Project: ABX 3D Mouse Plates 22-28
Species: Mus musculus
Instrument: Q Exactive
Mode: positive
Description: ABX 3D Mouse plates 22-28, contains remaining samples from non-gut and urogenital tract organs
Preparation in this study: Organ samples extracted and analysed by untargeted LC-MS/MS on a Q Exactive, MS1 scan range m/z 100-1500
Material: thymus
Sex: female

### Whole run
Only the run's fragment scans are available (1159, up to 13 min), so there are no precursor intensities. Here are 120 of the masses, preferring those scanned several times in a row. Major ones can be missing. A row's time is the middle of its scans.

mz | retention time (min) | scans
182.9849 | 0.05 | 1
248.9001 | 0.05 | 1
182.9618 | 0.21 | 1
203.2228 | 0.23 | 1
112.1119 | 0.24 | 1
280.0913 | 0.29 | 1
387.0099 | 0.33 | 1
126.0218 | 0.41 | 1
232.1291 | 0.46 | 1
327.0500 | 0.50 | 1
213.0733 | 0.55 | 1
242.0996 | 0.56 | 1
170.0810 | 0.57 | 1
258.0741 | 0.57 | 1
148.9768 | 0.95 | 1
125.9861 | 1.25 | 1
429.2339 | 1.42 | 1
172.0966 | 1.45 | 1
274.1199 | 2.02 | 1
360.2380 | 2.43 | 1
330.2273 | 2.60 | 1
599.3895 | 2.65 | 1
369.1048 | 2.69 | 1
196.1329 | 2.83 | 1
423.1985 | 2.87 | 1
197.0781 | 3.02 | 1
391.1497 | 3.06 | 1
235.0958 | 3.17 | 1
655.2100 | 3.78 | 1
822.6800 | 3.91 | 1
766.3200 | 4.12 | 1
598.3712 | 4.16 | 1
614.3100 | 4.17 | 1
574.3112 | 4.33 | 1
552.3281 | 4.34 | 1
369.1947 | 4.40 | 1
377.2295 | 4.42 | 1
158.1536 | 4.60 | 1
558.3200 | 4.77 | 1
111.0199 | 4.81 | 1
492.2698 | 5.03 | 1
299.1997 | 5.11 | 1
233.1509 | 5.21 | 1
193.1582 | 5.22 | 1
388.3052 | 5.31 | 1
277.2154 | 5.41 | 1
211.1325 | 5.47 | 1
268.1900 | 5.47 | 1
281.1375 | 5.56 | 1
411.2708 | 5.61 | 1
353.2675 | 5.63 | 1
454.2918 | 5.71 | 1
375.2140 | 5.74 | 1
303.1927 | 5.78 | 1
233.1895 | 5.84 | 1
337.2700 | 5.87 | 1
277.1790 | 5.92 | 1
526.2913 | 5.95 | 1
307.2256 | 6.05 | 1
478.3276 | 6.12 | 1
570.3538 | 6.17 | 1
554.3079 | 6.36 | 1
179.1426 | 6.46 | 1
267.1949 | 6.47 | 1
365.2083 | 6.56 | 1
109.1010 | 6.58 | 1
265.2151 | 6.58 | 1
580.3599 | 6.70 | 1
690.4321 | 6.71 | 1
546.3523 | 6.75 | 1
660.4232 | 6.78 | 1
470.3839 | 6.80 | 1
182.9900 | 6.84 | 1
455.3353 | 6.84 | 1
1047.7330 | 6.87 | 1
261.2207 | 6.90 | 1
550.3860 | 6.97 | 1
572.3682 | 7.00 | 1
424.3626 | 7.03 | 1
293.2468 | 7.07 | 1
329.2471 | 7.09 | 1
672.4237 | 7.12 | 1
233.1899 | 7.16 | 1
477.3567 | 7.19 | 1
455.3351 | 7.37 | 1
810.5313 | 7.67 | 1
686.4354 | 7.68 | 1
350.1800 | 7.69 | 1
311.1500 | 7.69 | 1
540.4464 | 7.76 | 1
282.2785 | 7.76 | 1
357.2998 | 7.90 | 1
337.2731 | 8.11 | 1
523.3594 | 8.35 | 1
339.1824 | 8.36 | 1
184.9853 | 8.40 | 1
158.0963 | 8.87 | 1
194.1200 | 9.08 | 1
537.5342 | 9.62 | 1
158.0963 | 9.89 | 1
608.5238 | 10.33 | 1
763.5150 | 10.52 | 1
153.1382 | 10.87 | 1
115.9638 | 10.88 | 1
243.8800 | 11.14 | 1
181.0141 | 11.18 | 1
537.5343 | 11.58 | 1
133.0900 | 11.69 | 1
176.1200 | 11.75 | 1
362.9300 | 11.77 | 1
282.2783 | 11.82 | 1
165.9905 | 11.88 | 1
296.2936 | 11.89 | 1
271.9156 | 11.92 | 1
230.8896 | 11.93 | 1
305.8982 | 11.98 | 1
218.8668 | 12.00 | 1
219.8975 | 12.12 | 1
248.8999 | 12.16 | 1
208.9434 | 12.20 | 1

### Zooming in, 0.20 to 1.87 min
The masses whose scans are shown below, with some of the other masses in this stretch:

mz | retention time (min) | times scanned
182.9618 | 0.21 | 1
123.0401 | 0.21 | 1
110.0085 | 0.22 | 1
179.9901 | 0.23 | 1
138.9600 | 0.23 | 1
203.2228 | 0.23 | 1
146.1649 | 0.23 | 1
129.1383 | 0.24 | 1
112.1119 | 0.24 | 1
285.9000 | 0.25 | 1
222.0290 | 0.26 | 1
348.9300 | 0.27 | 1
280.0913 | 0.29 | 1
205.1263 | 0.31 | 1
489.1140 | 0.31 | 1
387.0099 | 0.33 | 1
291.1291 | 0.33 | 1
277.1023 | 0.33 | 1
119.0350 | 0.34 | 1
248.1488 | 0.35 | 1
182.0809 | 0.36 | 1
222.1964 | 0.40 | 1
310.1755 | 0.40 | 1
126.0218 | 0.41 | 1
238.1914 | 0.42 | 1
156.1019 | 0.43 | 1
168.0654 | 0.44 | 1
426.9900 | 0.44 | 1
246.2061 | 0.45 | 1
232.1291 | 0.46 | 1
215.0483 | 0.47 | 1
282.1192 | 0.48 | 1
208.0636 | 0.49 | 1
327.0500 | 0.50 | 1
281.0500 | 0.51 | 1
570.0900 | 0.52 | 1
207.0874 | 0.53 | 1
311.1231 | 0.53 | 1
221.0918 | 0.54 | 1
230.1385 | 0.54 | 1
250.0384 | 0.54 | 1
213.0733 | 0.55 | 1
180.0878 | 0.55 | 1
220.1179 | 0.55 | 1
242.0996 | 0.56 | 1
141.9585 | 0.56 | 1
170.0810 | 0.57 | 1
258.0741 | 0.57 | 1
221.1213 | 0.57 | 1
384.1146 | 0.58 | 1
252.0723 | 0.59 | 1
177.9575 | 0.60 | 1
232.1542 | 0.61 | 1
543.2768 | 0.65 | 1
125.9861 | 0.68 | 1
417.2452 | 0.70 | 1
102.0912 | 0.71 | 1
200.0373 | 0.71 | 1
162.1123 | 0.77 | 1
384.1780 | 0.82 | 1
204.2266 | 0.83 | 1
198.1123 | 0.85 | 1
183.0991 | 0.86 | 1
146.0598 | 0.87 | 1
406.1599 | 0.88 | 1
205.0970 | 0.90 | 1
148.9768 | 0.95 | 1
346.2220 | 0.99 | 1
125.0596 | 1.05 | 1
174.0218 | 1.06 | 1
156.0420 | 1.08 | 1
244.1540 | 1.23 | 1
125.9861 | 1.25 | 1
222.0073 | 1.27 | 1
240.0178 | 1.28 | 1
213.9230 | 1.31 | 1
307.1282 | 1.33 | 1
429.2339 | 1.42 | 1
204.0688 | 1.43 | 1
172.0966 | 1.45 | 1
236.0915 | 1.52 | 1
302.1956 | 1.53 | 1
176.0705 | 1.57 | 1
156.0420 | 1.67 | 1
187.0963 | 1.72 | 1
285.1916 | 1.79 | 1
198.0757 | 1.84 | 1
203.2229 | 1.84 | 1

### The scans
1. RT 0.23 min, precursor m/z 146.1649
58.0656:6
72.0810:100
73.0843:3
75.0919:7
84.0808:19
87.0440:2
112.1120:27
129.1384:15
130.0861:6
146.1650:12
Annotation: [M+H]+, C7H19N3, NCCCCNCCCN, spermidine [level 2]. (Organic nitrogen compounds / Organonitrogen compounds).
Peak formulas, by exact mass:
- m/z 58.0656 C3H8N+ (C4H12N2 lost)
- m/z 72.0810 C4H10N+ (piece *CCCCN)
- m/z 75.0919 C3H11N2+ (C4H9N lost)
- m/z 129.1384 C7H17N2+ (NH3 lost)
- m/z 146.1650 C7H20N3+ precursor

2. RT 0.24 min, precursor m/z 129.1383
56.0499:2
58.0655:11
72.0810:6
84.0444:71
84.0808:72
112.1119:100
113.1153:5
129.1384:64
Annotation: Elutes with scan 1, and the two masses fit one molecule, C7H19N3, as [M+H]+ there and [M+H-NH3]+ here. So this ion is probably C7H17N2+.
Peak formulas, by exact mass:
- m/z 58.0655 C3H8N+ (C4H9N lost)
- m/z 72.0810 C4H10N+ (C3H7N lost)
- m/z 84.0808 C5H10N+ (C2H7N lost)
- m/z 112.1119 C7H14N+ (NH3 lost)
- m/z 129.1384 C7H17N2+ precursor

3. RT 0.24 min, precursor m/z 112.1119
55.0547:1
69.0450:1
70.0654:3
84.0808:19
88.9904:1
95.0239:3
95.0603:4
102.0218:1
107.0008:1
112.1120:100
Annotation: Ion formula C7H14N+; adduct and structure open. Possibly formed in the source. (p = 1.00).
Peak formulas, by exact mass:
- m/z 55.0547 C4H7+ (C3H7N lost)
- m/z 70.0654 C4H8N+ (C3H6 lost)
- m/z 84.0808 C5H10N+ (C2H4 lost)
- m/z 112.1120 C7H14N+ precursor

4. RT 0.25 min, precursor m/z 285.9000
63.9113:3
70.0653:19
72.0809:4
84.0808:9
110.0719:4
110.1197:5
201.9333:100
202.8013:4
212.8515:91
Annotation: Likely inorganic or metal-containing ion. (p = 0.80)

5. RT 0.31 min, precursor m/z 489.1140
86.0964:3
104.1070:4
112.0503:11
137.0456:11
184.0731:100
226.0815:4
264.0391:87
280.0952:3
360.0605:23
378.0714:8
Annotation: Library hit: Citicoline; C14H26N4O11P2; [M+H]+; C(COP(=O)([O-])OP(=O)(O)OCC1OC(n2ccc(N)nc2=O)C(O)C1O)[N+](C)(C)C. Compound class: Nucleosides, nucleotides, and analogues / Pyrimidine nucleotides.
Peak formulas, by exact mass:
- m/z 86.0964 C5H12N+
- m/z 104.1070 C5H14NO+ choline
- m/z 112.0503 C4H6N3O+ (piece *n1ccc(N)nc1=O)
- m/z 184.0731 C5H15NO4P+ phosphocholine head group
- m/z 226.0815 C9H12N3O4+ (piece *CC1OC(n2ccc(N)nc2=O)C(O)C1O)
- m/z 280.0952 C10H19NO6P+
- m/z 360.0605 C10H20NO9P2+
- m/z 378.0714 C10H22NO10P2+

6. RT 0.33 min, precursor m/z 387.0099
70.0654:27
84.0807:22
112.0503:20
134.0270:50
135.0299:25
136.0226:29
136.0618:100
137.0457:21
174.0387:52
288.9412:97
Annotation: Best ion formula, uncertain: C10H13KN4O8P+. (p = 0.58).
Peak formulas, by exact mass:
- m/z 70.0654 C4H8N+
- m/z 84.0807 C5H10N+
- m/z 112.0503 C4H6N3O+
- m/z 137.0457 C5H5N4O+
- m/z 174.0387 C6H8NO5+

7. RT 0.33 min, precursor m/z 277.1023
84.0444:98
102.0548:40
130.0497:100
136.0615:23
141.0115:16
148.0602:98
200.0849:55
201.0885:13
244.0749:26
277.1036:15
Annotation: [M+H]+ of C10H16N2O7, probably .gamma.-Glutamyl-L-glutamic Acid, NC(CCC(=O)NC(CCC(=O)O)C(=O)O)C(=O)O. (p = 0.79). Likely class: Carboxylic acids and derivatives.
Structure candidates for C10H16N2O7 [M+H]+, most likely first:
- .gamma.-Glutamyl-L-glutamic Acid, NC(CCC(=O)NC(CCC(=O)O)C(=O)O)C(=O)O: 0.79
- Glu-glu, NC(CCC(=O)O)C(=O)NC(CCC(=O)O)C(=O)O: 0.05
- none of these: 0.16
Peak formulas, by exact mass:
- m/z 84.0444 C4H6NO+
- m/z 102.0548 C4H8NO2+ (piece *CCC(N)C(=O)O)
- m/z 130.0497 C5H8NO3+ (piece *C(=O)CCC(N)C(=O)O)
- m/z 148.0602 C5H10NO4+ (piece *NC(CCC(=O)O)C(=O)O)
- m/z 277.1036 C10H17N2O7+ precursor

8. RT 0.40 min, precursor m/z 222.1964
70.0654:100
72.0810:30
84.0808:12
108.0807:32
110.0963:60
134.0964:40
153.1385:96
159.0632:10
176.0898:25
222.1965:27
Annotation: Ion formula C13H24N3+; adduct and structure open. (p = 1.00).
Peak formulas, by exact mass:
- m/z 70.0654 C4H8N+
- m/z 72.0810 C4H10N+
- m/z 84.0808 C5H10N+
- m/z 108.0807 C7H10N+
- m/z 110.0963 C7H12N+
- m/z 134.0964 C9H12N+ (C4H12N2 lost)
- m/z 153.1385 C9H17N2+ (C4H7N lost)
- m/z 222.1965 C13H24N3+ precursor

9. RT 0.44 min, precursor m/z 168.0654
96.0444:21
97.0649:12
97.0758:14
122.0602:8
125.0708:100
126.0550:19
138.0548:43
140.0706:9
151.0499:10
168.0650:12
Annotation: Ion formula C8H10NO3+; adduct and structure open. A better scan would help confirm this. Much of the strong signal is not assigned to this ion.

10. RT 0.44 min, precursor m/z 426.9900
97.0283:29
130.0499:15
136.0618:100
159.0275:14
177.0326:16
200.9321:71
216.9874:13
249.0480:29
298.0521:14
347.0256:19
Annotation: Best ion formula, uncertain: C9H14N2NaO12P2+.

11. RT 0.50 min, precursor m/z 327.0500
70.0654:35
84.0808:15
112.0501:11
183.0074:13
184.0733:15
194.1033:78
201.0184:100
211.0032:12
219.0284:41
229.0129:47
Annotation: Low-mass fragments fit 112.0501 C4H6N3O+, 84.0808 C5H10N+, 70.0654 C4H8N+. No formula scored well. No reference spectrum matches.

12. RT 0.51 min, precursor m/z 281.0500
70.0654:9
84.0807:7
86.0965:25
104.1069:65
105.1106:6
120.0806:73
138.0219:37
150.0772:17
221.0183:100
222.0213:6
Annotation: Low-mass fragments fit 70.0654 C4H8N+. No formula scored well. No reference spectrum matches.

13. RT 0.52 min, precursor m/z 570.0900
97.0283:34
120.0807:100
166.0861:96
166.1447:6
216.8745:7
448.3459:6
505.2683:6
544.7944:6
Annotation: Low-mass fragments fit 120.0807 C8H10N+, 97.0283 C5H5O2+. Formula candidates: C17H25NNaO19+ 0.29. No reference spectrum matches.

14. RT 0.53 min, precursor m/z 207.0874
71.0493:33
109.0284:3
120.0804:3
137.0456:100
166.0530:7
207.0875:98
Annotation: Ion formula C9H11N4O2+; adduct and structure open. (p = 0.97). Likely class: Imidazopyrimidines.
Peak formulas, by exact mass:
- m/z 71.0493 C4H7O+
- m/z 137.0456 C5H5N4O+ (C4H6O lost)
- m/z 207.0875 C9H11N4O2+ precursor

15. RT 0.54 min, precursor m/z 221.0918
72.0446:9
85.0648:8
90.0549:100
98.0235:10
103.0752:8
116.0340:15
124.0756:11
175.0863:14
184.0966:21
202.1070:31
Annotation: Best ion formula, uncertain: C11H13N2O3+. (p = 0.69).
Structure candidates for C11H12N2O3 [M+H]+, most likely first:
- Oxindolylalanine, NC(CC1C(=O)Nc2ccccc21)C(=O)O: 0.15
- none of these: 0.85
Peak formulas, by exact mass:
- m/z 72.0446 C3H6NO+
- m/z 85.0648 C5H9O+
- m/z 90.0549 C3H8NO2+
- m/z 98.0235 C4H4NO2+
- m/z 116.0340 C4H6NO3+
- m/z 124.0756 C7H10NO+ (C4H3NO2 lost)
- m/z 175.0863 C10H11N2O+ (CH2O2 lost)

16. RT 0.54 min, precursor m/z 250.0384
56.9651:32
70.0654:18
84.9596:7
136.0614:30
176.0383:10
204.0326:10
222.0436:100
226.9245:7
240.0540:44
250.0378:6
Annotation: Neutral losses: CO to 222.0436, C2H2O3 to 176.0383. Low-mass fragments fit 136.0614 C5H6N5+, 70.0654 C4H8N+. No formula scored well. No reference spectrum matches.

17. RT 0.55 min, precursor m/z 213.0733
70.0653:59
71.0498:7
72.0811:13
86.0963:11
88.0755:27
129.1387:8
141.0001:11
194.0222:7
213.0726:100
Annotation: Low-mass fragments fit 71.0498 C4H7O+, 70.0653 C4H8N+. No formula scored well. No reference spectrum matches.

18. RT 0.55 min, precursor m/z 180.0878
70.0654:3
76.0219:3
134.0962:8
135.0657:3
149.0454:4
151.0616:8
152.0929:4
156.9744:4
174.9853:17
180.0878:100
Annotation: Best ion formula, uncertain: C7H10N5O+.

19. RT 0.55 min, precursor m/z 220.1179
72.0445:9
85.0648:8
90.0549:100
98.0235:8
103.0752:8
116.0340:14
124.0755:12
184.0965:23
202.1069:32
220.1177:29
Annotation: [M+H]+, C9H17NO5, CC(C)(CO)C(O)C(=O)NCCC(=O)O, pantothenic acid [level 2]. Class: Organooxygen compounds.
Peak formulas, by exact mass:
- m/z 72.0445 C3H6NO+
- m/z 85.0648 C5H9O+
- m/z 90.0549 C3H8NO2+
- m/z 98.0235 C4H4NO2+
- m/z 103.0752 C5H11O2+ (piece *C(O)C(C)(C)CO)
- m/z 116.0340 C4H6NO3+ (piece *C(=O)NCCC(=O)O)
- m/z 124.0755 C7H10NO+
- m/z 184.0965 C9H14NO3+ (2 H2O lost)
- m/z 202.1069 C9H16NO4+ (H2O lost)
- m/z 220.1177 C9H18NO5+ precursor

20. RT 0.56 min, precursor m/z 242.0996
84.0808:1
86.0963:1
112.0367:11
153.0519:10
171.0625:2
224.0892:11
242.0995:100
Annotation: Elutes with scan 19, and the two masses fit one molecule, C9H17NO5, as [M+H]+ there and [M+Na]+ here. [M+Na]+ of C9H17NO5, probably pantothenic acid, CC(C)(CO)C(O)C(=O)NCCC(=O)O. (p = 0.85).
Structure candidates for C9H17NO5 [M+Na]+, most likely first:
- pantothenic acid, CC(C)(CO)C(O)C(=O)NCCC(=O)O: 0.85
- none of these: 0.15
Peak formulas, by exact mass:
- m/z 84.0808 C5H10N+
- m/z 86.0963 C5H12N+
- m/z 112.0367 C3H7NNaO2+
- m/z 153.0519 C6H10NaO3+ (C3H7NO2 lost)
- m/z 171.0625 C6H12NaO4+ (C3H5NO lost)
- m/z 224.0892 C9H15NNaO4+ (H2O lost)
- m/z 242.0995 C9H17NNaO5+ precursor

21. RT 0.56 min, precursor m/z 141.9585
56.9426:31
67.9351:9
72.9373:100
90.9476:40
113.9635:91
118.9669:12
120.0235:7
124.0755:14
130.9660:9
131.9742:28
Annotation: Likely inorganic or metal-containing ion. (p = 0.80)

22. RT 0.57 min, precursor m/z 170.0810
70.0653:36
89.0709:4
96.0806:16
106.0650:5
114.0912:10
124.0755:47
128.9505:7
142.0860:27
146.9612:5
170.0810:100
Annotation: Ion formula C8H12NO3+; adduct and structure open. (p = 1.00).
Structure candidates for C8H11NO3 [M+H]+, most likely first:
- CC1OC(=O)C2CCCN2C1=O: 0.13
- none of these: 0.87
Peak formulas, by exact mass:
- m/z 70.0653 C4H8N+
- m/z 96.0806 C6H10N+ (C2H2O3 lost)
- m/z 106.0650 C7H8N+ (CH2O2 + H2O lost)
- m/z 114.0912 C6H12NO+ (C2O2 lost)
- m/z 124.0755 C7H10NO+ (CH2O2 lost)
- m/z 142.0860 C7H12NO2+ (CO lost)
- m/z 170.0810 C8H12NO3+ precursor

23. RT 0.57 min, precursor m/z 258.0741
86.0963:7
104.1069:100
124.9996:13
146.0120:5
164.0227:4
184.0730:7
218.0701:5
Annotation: Elutes with scan 19, and the two masses fit one molecule, C9H17NO5, as [M+H]+ there and [M+K]+ here. Going by this scan only: Low-mass fragments fit 104.1069 C5H14NO+, 86.0963 C5H12N+. Formula candidates: C7H17NO7P+ 0.15. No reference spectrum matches.

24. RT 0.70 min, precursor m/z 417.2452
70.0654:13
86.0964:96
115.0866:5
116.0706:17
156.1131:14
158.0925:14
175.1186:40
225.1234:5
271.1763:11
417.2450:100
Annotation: Likely formula C17H32N6O6 ([M+H]+, ion C17H33N6O6+). (p = 0.98). Likely class: Polypeptides.
Peak formulas, by exact mass:
- m/z 70.0654 C4H8N+
- m/z 86.0964 C5H12N+
- m/z 115.0866 C5H11N2O+
- m/z 116.0706 C5H10NO2+
- m/z 156.1131 C7H14N3O+
- m/z 158.0925 C6H12N3O2+
- m/z 175.1186 C6H15N4O2+
- m/z 225.1234 C11H17N2O3+
- m/z 271.1763 C12H23N4O3+
- m/z 417.2450 C17H33N6O6+ precursor

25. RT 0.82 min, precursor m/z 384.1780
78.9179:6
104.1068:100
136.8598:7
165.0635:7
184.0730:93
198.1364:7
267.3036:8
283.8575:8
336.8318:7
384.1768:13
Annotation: A weak lead: LPC 7:1;O, C15H30NO8P, [M+H]+. A better scan would help confirm this. (p = 0.59).
Peak formulas, by exact mass:
- m/z 104.1068 C5H14NO+
- m/z 184.0730 C5H15NO4P+
- m/z 384.1768 C15H31NO8P+ precursor

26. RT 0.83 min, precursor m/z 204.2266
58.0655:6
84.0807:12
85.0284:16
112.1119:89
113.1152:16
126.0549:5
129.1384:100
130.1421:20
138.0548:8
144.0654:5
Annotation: Ion formula C10H27N4+; adduct and structure open. The selected precursor is its M+1 isotope peak.

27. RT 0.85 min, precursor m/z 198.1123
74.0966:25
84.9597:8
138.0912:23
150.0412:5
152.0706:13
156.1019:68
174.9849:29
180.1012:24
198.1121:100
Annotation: Ion formula C10H16NO3+; adduct and structure open. (p = 1.00).
Peak formulas, by exact mass:
- m/z 74.0966 C4H12N+
- m/z 138.0912 C8H12NO+ (C2H4O2 lost)
- m/z 152.0706 C8H10NO2+ (C2H6O lost)
- m/z 156.1019 C8H14NO2+ (C2H2O lost)
- m/z 180.1012 C10H14NO2+ (H2O lost)
- m/z 198.1121 C10H16NO3+ precursor

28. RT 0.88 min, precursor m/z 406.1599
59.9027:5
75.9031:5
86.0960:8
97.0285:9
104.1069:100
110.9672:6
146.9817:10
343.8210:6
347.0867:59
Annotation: Appears at about the same time as scan 25, and the two masses fit one molecule, C15H30NO8P, as [M+H]+ there and [M+Na]+ here. A weak lead: LPC 7:1;O, C15H30NO8P, [M+Na]+. (p = 0.86).
Peak formulas, by exact mass:
- m/z 86.0960 C5H12N+
- m/z 97.0285 C5H5O2+
- m/z 104.1069 C5H14NO+
- m/z 146.9817 C2H5NaO4P+
- m/z 347.0867 C12H21NaO8P+ (C3H9N lost)

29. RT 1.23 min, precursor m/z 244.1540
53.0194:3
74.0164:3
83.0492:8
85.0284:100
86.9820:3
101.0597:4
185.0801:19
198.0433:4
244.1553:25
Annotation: Ion formula C12H22NO4+; adduct and structure open. (p = 1.00). Likely class: Fatty Acyls.
Peak formulas, by exact mass:
- m/z 83.0492 C5H7O+
- m/z 85.0284 C4H5O2+
- m/z 101.0597 C5H9O2+
- m/z 185.0801 C9H13O4+ (C3H9N lost)
- m/z 244.1553 C12H22NO4+ precursor

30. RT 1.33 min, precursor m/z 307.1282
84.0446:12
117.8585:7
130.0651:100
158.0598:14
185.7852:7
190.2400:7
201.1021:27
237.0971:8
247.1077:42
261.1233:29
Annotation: Best ion formula, uncertain: C15H19N2O5+. (p = 0.85).
Peak formulas, by exact mass:
- m/z 84.0446 C4H6NO+
- m/z 130.0651 C9H8N+
- m/z 158.0598 C10H8NO+
- m/z 201.1021 C12H13N2O+
- m/z 247.1077 C13H15N2O3+ (C2H4O2 lost)
- m/z 261.1233 C14H17N2O3+ (CH2O2 lost)

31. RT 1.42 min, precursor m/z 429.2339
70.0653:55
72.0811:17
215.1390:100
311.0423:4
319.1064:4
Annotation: Likely formula C19H32N4O7 ([M+H]+, ion C19H33N4O7+). (p = 0.99). Likely class: Polypeptides.
Structure candidates for C19H32N4O7 [M+H]+, most likely first:
- CC(C)C(N)C(=O)NC(CC(=O)O)C(=O)N1CCCC1C(=O)NC(C(=O)O)C(C)C (in silico): 0.22
- none of these: 0.78
Peak formulas, by exact mass:
- m/z 70.0653 C4H8N+
- m/z 72.0811 C4H10N+
- m/z 215.1390 C10H19N2O3+

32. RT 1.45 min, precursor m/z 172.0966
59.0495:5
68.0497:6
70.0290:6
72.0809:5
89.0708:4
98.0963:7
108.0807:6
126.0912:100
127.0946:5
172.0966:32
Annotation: Ion formula C8H14NO3+; adduct and structure open. (p = 1.00).
Peak formulas, by exact mass:
- m/z 59.0495 C3H7O+
- m/z 68.0497 C4H6N+
- m/z 70.0290 C3H4NO+
- m/z 72.0809 C4H10N+
- m/z 98.0963 C6H12N+ (C2H2O3 lost)
- m/z 108.0807 C7H10N+ (CH2O2 + H2O lost)
- m/z 126.0912 C7H12NO+ (CH2O2 lost)
- m/z 172.0966 C8H14NO3+ precursor

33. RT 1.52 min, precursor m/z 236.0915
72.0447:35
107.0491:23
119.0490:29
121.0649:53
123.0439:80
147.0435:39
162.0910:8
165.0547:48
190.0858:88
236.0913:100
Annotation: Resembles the [M+H]+ spectrum of a known compound (O=C(O)C(Cc1ccc(O)cc1)NCCCO, m/z 240.1230); the precursor differs by -H4. Likely C12H13NO4, observed as [M+H]+. Reads as four fewer hydrogens (two more double bonds or rings). The scaffold is a hypothesis.
Peak formulas, by exact mass:
- m/z 72.0447 C3H6NO+
- m/z 107.0491 C7H7O+
- m/z 119.0490 C8H7O+
- m/z 121.0649 C8H9O+
- m/z 123.0439 C7H7O2+
- m/z 147.0435 C9H7O2+ (C3H7NO2 lost)
- m/z 165.0547 C9H9O3+ (C3H5NO lost)
- m/z 190.0858 C11H12NO2+ (CH2O2 lost)
- m/z 236.0913 C12H14NO4+ precursor

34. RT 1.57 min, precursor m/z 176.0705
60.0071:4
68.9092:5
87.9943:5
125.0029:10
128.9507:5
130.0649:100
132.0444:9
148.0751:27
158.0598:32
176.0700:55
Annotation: Likely formula C10H9NO2 ([M+H]+, ion C10H10NO2+). (p = 0.92).
Peak formulas, by exact mass:
- m/z 60.0071 CH2NO2+
- m/z 130.0649 C9H8N+ (CH2O2 lost)
- m/z 132.0444 C8H6NO+ (C2H4O lost)
- m/z 148.0751 C9H10NO+ (CO lost)
- m/z 158.0598 C10H8NO+ (H2O lost)
- m/z 176.0700 C10H10NO2+ precursor

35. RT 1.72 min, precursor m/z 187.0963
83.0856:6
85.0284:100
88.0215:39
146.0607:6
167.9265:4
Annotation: Ion formula C9H15O4+; adduct and structure open. (p = 0.94).
Structure candidates for C9H14O4 [M+H]+, most likely first:
- (5-oxooxolan-3-yl) 3-methylbutanoate, CC(C)CC(=O)OC1COC(=O)C1: 0.17
- (5-oxooxolan-3-yl) 2-methylbutanoate, CCC(C)C(=O)OC1COC(=O)C1: 0.04
- (5-oxooxolan-3-yl) pentanoate, CCCCC(=O)OC1COC(=O)C1: 0.03
- none of these: 0.76
Peak formulas, by exact mass:
- m/z 83.0856 C6H11+
- m/z 85.0284 C4H5O2+

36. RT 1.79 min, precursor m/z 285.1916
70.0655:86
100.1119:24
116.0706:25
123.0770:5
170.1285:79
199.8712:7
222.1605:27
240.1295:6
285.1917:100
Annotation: Likely formula C13H24N4O3 ([M+H]+, ion C13H25N4O3+). (p = 0.78). Likely class: Carboxylic acids and derivatives.
Peak formulas, by exact mass:
- m/z 70.0655 C4H8N+
- m/z 100.1119 C6H14N+
- m/z 116.0706 C5H10NO2+
- m/z 123.0770 C3H11N2O3+
- m/z 170.1285 C8H16N3O+
- m/z 222.1605 C12H20N3O+ (CH5NO2 lost)
- m/z 285.1917 C13H25N4O3+ precursor

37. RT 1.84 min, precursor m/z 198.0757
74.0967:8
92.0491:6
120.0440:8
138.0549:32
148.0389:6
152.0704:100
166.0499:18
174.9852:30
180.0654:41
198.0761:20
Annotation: Likely formula C9H11NO4 ([M+H]+, ion C9H12NO4+). (p = 0.93).
Peak formulas, by exact mass:
- m/z 92.0491 C6H6N+
- m/z 120.0440 C7H6NO+ (C2H6O3 lost)
- m/z 138.0549 C7H8NO2+ (C2H4O2 lost)
- m/z 148.0389 C8H6NO2+
- m/z 152.0704 C8H10NO2+ (CH2O2 lost)
- m/z 166.0499 C8H8NO3+ (CH4O lost)
- m/z 180.0654 C9H10NO3+ (H2O lost)
- m/z 198.0761 C9H12NO4+ precursor

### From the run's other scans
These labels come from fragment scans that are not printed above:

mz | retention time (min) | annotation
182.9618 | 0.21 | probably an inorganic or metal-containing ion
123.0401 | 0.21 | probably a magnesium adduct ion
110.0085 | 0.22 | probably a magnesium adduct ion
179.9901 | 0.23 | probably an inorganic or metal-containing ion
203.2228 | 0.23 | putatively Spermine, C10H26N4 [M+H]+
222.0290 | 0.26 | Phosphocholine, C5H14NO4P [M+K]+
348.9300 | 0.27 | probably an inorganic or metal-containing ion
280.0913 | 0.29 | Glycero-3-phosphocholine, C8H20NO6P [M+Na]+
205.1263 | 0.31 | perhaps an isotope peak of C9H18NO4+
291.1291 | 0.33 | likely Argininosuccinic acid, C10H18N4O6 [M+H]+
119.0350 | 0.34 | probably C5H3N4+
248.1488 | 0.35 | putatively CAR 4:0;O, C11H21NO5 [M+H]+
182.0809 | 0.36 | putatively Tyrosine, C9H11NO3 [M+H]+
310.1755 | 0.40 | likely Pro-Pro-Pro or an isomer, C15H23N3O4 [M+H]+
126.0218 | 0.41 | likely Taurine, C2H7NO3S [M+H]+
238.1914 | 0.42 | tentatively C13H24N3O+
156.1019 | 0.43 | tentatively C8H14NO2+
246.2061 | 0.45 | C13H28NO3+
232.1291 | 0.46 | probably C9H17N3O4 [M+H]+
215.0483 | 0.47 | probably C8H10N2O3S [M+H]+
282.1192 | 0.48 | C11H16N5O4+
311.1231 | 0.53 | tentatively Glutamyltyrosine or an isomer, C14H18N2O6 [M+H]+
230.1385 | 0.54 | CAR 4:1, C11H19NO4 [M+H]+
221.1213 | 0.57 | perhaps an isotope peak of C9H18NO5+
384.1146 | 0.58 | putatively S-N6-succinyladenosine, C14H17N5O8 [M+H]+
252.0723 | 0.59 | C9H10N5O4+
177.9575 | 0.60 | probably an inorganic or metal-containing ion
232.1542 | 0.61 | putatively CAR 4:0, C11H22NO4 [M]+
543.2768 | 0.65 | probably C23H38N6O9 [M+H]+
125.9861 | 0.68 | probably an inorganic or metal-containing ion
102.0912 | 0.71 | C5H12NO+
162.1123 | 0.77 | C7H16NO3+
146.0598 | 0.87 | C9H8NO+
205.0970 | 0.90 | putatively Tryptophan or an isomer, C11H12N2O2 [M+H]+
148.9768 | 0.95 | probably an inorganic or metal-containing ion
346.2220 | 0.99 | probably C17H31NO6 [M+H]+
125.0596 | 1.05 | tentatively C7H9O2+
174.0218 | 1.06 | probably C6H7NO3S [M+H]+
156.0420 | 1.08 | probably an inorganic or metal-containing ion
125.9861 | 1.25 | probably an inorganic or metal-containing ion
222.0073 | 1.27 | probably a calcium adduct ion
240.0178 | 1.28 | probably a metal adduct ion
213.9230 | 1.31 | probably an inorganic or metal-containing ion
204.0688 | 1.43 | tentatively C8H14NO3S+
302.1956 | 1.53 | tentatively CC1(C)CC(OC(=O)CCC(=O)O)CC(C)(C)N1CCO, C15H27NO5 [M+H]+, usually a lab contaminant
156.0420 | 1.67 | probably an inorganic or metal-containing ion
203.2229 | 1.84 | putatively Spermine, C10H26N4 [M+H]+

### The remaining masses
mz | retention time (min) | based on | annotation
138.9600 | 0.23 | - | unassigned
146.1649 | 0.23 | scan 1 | putatively spermidine, C7H19N3 [M+H]+
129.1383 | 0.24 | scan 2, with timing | probably [M+H-NH3]+ of the molecule that gives 146.1649 (putatively spermidine)
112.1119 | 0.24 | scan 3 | C7H14N+
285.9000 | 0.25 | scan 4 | probably an inorganic or metal-containing ion
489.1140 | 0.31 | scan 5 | putatively Citicoline, C14H26N4O11P2 [M+H]+
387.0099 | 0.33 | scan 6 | tentatively C10H13KN4O8P+
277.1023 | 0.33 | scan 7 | likely .gamma.-Glutamyl-L-glutamic Acid, C10H16N2O7 [M+H]+
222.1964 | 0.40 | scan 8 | C13H24N3+
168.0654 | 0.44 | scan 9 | probably C8H10NO3+ (the spectrum may be mixed)
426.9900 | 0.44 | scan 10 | tentatively C9H14N2NaO12P2+
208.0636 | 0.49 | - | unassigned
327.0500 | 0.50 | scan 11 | unassigned
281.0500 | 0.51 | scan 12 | unassigned
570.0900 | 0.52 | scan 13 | unassigned
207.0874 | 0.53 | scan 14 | C9H11N4O2+
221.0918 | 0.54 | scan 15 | tentatively C11H13N2O3+
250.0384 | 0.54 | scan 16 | unassigned
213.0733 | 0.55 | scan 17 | unassigned
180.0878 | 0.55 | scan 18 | tentatively C7H10N5O+
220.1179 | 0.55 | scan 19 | putatively pantothenic acid, C9H17NO5 [M+H]+
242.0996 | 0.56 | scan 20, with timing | probably [M+Na]+ of the molecule that gives 220.1179 (putatively pantothenic acid)
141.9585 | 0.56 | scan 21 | probably an inorganic or metal-containing ion
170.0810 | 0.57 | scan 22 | C8H12NO3+
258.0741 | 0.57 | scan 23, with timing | probably [M+K]+ of the molecule that gives 220.1179 (putatively pantothenic acid)
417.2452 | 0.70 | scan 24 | probably C17H32N6O6 [M+H]+
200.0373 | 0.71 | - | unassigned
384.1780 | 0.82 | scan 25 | tentatively LPC 7:1;O, C15H30NO8P [M+H]+
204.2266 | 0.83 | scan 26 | perhaps an isotope peak of C10H27N4+
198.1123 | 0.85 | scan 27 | C10H16NO3+
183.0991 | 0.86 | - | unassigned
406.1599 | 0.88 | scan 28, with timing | probably [M+Na]+ of the molecule that gives 384.1780 (tentatively LPC 7:1;O)
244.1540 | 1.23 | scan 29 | C12H22NO4+
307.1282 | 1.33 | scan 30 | tentatively C15H19N2O5+
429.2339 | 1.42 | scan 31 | probably C19H32N4O7 [M+H]+
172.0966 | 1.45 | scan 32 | C8H14NO3+
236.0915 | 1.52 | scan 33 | probably C12H13NO4 [M+H]+
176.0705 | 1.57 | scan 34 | probably C10H9NO2 [M+H]+
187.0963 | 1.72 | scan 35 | C9H15O4+
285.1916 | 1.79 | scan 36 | probably C13H24N4O3 [M+H]+
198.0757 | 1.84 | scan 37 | probably C9H11NO4 [M+H]+

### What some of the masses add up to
- At 0.23 min, 2 masses probably come from one molecule, putatively spermidine (C7H19N3): 146.1649 [M+H]+ and 129.1383 [M+H-NH3]+.
- At 0.55 min, 3 masses probably come from one molecule, putatively pantothenic acid (C9H17NO5): 220.1179 [M+H]+, 242.0996 [M+Na]+ and 258.0741 [M+K]+.
- At 0.82 min, 2 masses probably come from one molecule, tentatively LPC 7:1;O (C15H30NO8P): 384.1780 [M+H]+ and 406.1599 [M+Na]+.